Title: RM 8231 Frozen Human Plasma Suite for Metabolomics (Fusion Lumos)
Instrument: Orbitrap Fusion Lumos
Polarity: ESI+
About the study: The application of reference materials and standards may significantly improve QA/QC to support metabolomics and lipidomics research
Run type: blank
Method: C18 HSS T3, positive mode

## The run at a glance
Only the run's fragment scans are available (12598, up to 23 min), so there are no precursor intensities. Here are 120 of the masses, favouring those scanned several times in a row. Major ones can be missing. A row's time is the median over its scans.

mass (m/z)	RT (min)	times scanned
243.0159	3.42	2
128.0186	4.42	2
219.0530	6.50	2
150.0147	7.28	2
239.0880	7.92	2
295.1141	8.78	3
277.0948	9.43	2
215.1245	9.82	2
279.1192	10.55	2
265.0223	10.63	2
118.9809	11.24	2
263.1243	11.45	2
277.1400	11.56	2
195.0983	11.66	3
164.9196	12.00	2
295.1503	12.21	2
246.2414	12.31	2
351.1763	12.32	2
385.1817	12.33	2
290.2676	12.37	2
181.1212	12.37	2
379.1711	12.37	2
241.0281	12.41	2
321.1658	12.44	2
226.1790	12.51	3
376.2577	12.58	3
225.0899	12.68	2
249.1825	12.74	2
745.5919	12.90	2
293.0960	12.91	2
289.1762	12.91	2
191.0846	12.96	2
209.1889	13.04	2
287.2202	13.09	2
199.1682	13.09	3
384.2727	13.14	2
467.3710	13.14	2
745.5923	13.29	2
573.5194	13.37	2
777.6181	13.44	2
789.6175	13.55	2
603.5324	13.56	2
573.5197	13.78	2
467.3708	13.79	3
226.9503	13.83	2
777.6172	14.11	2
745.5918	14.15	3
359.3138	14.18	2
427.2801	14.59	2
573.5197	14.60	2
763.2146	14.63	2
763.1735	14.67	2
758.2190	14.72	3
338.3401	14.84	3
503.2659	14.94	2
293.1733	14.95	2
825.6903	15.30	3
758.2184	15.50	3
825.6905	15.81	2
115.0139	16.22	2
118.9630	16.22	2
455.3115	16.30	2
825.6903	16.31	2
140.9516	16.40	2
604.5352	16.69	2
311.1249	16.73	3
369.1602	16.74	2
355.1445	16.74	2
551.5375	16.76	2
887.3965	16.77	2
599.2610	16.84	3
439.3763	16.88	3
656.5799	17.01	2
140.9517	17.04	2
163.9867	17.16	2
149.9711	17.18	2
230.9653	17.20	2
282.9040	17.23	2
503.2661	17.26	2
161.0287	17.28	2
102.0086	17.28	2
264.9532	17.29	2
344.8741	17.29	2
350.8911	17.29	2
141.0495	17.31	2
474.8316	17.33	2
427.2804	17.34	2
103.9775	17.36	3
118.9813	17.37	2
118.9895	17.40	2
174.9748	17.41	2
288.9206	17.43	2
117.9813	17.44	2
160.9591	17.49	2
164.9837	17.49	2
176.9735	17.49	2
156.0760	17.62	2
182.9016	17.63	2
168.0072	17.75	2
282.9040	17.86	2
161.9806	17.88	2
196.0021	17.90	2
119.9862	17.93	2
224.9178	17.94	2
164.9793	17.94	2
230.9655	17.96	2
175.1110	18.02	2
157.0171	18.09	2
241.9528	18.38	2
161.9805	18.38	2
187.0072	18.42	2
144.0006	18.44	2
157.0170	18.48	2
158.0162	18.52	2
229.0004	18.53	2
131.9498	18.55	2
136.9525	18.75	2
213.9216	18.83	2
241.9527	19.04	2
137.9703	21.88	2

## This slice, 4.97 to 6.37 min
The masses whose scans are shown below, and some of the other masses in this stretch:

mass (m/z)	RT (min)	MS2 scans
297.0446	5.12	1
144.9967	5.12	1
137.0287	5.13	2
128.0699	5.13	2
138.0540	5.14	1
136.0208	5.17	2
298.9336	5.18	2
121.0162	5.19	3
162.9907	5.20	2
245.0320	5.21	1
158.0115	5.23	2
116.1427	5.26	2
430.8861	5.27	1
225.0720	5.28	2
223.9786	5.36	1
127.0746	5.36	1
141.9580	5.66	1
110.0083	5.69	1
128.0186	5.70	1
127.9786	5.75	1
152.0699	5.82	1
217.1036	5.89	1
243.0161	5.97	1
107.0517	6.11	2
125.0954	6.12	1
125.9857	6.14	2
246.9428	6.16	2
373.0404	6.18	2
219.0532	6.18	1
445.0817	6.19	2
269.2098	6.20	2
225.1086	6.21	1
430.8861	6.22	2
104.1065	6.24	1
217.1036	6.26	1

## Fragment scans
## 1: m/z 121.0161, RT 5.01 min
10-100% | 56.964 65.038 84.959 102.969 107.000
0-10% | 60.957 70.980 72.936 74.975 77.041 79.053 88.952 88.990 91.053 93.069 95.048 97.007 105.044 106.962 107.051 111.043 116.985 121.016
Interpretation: Likely calcium adduct ion: CaC2H9O3+.

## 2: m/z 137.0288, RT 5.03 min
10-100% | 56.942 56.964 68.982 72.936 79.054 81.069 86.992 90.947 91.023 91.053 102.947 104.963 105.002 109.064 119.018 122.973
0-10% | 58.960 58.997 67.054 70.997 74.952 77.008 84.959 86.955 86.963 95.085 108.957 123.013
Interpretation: Precursor loses H2O to 119.018, CH4O to 105.002, CH2O2 to 91.023. By mass alone: 91.053 C7H7+. No confident formula. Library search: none.

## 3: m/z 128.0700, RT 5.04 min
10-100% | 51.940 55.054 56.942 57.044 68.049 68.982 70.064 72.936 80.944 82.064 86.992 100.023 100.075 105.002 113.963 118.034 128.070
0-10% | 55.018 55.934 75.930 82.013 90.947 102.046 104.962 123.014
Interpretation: Precursor loses CO to 100.075, CH2O2 to 82.064, C2H4O2 to 68.049. By mass alone: 82.064 C5H8N+, 70.064 C4H8N+, 68.049 C4H6N+, 57.044 C2H5N2+, 55.054 C4H7+, 55.018 C3H3O+. Candidate ion formulas, none certain: C6H10NO2+ 0.21. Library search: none.

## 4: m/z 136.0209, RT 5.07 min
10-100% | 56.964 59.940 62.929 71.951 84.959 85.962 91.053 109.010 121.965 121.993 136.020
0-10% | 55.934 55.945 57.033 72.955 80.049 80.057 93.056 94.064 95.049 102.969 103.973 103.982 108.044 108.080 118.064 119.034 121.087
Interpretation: Best ion formula, uncertain: C7H6NS+. This spectrum alone may not be enough to confirm it. Some main peaks are unassigned, so the spectrum may be mixed.

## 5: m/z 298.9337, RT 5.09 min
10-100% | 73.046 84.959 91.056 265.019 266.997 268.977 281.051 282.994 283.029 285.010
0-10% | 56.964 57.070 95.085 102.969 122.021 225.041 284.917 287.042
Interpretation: By mass alone: 95.085 C7H11+, 57.070 C4H9+. No confident formula. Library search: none.

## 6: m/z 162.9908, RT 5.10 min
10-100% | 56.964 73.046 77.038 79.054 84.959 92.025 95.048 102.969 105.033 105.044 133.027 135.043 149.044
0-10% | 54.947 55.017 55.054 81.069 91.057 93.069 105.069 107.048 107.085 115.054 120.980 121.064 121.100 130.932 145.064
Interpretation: Likely calcium adduct ion: CaC3H7O5+.

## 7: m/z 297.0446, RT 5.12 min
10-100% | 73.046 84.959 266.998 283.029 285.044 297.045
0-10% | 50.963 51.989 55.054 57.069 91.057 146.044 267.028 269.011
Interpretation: Candidate ion formulas, none certain: C13H14ClN2O2S+ 0.70; C10H17O6S2+ 0.23. Top candidate: [M+H]+ of C13H13ClN2O2S. Under C13H14ClN2O2S+: assigned ions: 283.029 C12H12ClN2O2S+, 269.011 C11H10ClN2O2S+, 266.998 C11H8ClN2O2S+, 57.069 C4H9+, 55.054 C4H7+, 50.963 ClO+. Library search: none.

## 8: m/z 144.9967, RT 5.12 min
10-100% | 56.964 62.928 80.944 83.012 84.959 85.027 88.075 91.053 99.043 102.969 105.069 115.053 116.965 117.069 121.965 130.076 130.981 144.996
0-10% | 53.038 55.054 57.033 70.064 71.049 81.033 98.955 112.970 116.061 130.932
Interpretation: Precursor loses C2H4 to 116.965. By mass alone: 57.033 C3H5O+, 53.038 C4H5+. No confident formula. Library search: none.

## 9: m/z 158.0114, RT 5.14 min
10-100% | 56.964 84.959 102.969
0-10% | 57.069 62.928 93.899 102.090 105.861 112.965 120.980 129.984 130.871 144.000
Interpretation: Likely inorganic or metal-containing ion.

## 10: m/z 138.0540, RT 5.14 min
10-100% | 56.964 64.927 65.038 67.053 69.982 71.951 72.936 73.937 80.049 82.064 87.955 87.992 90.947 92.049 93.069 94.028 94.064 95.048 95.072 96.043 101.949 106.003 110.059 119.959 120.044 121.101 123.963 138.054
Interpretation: Ion formula C7H8NO2+; adduct and structure open. This scan alone may not settle the call.

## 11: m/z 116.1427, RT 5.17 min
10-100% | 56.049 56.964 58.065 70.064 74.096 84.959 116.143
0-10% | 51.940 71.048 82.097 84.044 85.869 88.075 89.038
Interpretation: Best ion formula, uncertain: C7H18N+.

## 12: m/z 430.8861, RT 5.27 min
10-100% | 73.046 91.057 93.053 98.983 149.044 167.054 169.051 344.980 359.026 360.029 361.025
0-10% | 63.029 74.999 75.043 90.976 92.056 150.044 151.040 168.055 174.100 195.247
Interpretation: By mass alone: 93.053 C3H9O3+, 75.043 C3H7O2+. No confident formula. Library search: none.

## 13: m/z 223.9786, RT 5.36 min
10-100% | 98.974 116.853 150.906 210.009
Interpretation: Likely inorganic or metal-containing ion.

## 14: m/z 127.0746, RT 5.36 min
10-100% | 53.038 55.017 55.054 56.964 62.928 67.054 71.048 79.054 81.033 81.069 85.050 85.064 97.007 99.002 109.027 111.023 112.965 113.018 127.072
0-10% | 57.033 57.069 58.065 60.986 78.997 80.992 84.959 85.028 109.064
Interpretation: C7H11O2+; most likely C7H10O2 as [M+H]+. No structure assigned. Some main peaks are unassigned, so the spectrum may be mixed.

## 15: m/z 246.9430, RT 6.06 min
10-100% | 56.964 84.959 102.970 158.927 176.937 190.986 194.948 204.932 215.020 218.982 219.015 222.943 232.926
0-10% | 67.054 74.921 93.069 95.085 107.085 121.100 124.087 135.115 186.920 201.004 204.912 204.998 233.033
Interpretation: Likely inorganic or metal-containing ion.

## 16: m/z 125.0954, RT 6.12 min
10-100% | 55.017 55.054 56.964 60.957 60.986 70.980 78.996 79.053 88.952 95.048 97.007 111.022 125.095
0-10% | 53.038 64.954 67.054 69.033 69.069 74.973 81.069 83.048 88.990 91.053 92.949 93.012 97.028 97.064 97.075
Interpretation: C8H13O+; most likely C8H12O as [M+H]+. No structure assigned. Some main peaks are unassigned, so the spectrum may be mixed.

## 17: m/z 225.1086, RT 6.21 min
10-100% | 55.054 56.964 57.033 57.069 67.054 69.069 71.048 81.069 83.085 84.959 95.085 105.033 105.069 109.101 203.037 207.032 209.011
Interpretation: Best ion formula, uncertain: C10H18NaO4+.
Assigned peaks: 55.054: C4H7+; 57.033: C3H5O+; 57.069: C4H9+; 67.054: C5H7+; 69.069: C5H9+; 71.048: C4H7O+; 81.069: C6H9+; 83.085: C6H11+; 95.085: C7H11+; 105.033: C7H5O+; 105.069: C8H9+; 109.101: C8H13+

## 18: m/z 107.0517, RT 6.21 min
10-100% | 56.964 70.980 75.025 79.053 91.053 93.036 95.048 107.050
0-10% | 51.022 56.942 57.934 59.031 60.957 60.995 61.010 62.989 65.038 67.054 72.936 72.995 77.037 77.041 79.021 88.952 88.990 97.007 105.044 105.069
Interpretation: Best ion formula, uncertain: C4H11OS+. This spectrum alone may not be enough to confirm it. Some main peaks are unassigned, so the spectrum may be mixed.

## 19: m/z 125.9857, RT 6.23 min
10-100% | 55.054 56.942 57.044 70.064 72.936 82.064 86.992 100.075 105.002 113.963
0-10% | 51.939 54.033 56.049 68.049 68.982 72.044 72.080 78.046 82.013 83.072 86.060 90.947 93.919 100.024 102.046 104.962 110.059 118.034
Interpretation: No confident formula. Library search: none.

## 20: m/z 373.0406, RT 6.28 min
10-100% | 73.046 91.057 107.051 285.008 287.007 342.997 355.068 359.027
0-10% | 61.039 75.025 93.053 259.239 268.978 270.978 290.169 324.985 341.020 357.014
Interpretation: Likely siloxane background ion.

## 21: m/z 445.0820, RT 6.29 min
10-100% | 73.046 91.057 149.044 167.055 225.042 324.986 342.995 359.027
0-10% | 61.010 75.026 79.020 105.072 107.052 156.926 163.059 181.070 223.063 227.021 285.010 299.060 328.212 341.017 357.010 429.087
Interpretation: Likely siloxane background ion.

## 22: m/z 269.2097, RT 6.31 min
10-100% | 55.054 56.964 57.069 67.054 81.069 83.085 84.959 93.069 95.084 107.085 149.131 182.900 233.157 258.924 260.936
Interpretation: Best ion formula, uncertain: C16H29O3+.
Assigned peaks: 55.054: C4H7+; 57.069: C4H9+; 67.054: C5H7+; 81.069: C6H9+; 83.085: C6H11+; 93.069: C7H9+; 95.084: C7H11+; 107.085: C8H11+; 149.131: C11H17+
Ranked candidates for C16H28O3 [M+H]+: COC(C)(C)CCCC(C)CC=CC(C)=CC(=O)O 45%; Juvabiol, COC(=O)C1=CCC(C(C)CC(O)CC(C)C)CC1 4%; other 51%

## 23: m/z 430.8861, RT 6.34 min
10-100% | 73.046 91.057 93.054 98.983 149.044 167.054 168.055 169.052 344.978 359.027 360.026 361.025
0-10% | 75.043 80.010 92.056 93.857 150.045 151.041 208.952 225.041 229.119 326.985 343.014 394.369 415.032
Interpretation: By mass alone: 93.054 C3H9O3+, 75.043 C3H7O2+. No confident formula. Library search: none.

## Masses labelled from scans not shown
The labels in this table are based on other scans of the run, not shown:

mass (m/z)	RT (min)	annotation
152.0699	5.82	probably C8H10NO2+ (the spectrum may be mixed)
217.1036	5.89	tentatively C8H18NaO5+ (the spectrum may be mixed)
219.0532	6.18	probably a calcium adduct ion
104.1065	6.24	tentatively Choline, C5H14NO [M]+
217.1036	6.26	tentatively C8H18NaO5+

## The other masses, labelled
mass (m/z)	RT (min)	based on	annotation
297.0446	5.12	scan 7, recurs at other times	unknown (perhaps background, or a peak's tail)
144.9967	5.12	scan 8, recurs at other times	unknown (perhaps background, or a peak's tail)
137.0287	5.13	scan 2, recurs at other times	unknown (perhaps background, or a peak's tail)
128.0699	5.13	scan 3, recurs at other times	unknown (perhaps background, or a peak's tail)
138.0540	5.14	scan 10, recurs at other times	probably C7H8NO2+ (perhaps background, or a peak's tail)
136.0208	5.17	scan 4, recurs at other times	tentatively C7H6NS+ (the spectrum may be mixed) (perhaps background, or a peak's tail)
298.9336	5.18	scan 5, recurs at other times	unknown (perhaps background, or a peak's tail)
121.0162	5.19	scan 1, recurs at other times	probably a calcium adduct ion (perhaps background, or a peak's tail)
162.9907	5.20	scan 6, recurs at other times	probably a calcium adduct ion (perhaps background, or a peak's tail)
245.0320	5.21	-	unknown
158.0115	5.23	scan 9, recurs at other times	probably an inorganic or metal-containing ion (perhaps background, or a peak's tail)
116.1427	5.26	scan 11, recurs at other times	tentatively C7H18N+ (perhaps background, or a peak's tail)
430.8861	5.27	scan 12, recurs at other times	unknown (perhaps background, or a peak's tail)
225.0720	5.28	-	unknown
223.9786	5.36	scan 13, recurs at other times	probably an inorganic or metal-containing ion (perhaps background, or a peak's tail)
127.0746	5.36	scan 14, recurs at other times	probably C7H10O2 [M+H]+ (the spectrum may be mixed) (perhaps background, or a peak's tail)
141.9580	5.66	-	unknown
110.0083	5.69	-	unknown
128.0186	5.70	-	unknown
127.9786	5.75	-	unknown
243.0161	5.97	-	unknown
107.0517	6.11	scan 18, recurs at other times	tentatively C4H11OS+ (the spectrum may be mixed) (perhaps background, or a peak's tail)
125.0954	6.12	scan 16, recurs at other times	probably C8H12O [M+H]+ (the spectrum may be mixed) (perhaps background, or a peak's tail)
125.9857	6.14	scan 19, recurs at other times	unknown (perhaps background, or a peak's tail)
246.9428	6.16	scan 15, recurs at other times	probably an inorganic or metal-containing ion (perhaps background, or a peak's tail)
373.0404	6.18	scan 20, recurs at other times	probably a siloxane background ion (perhaps background, or a peak's tail)
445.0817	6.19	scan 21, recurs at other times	probably a siloxane background ion (perhaps background, or a peak's tail)
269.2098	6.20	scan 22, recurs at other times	tentatively C16H29O3+ (perhaps background, or a peak's tail)
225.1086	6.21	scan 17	tentatively C10H18NaO4+
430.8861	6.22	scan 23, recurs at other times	unknown (perhaps background, or a peak's tail)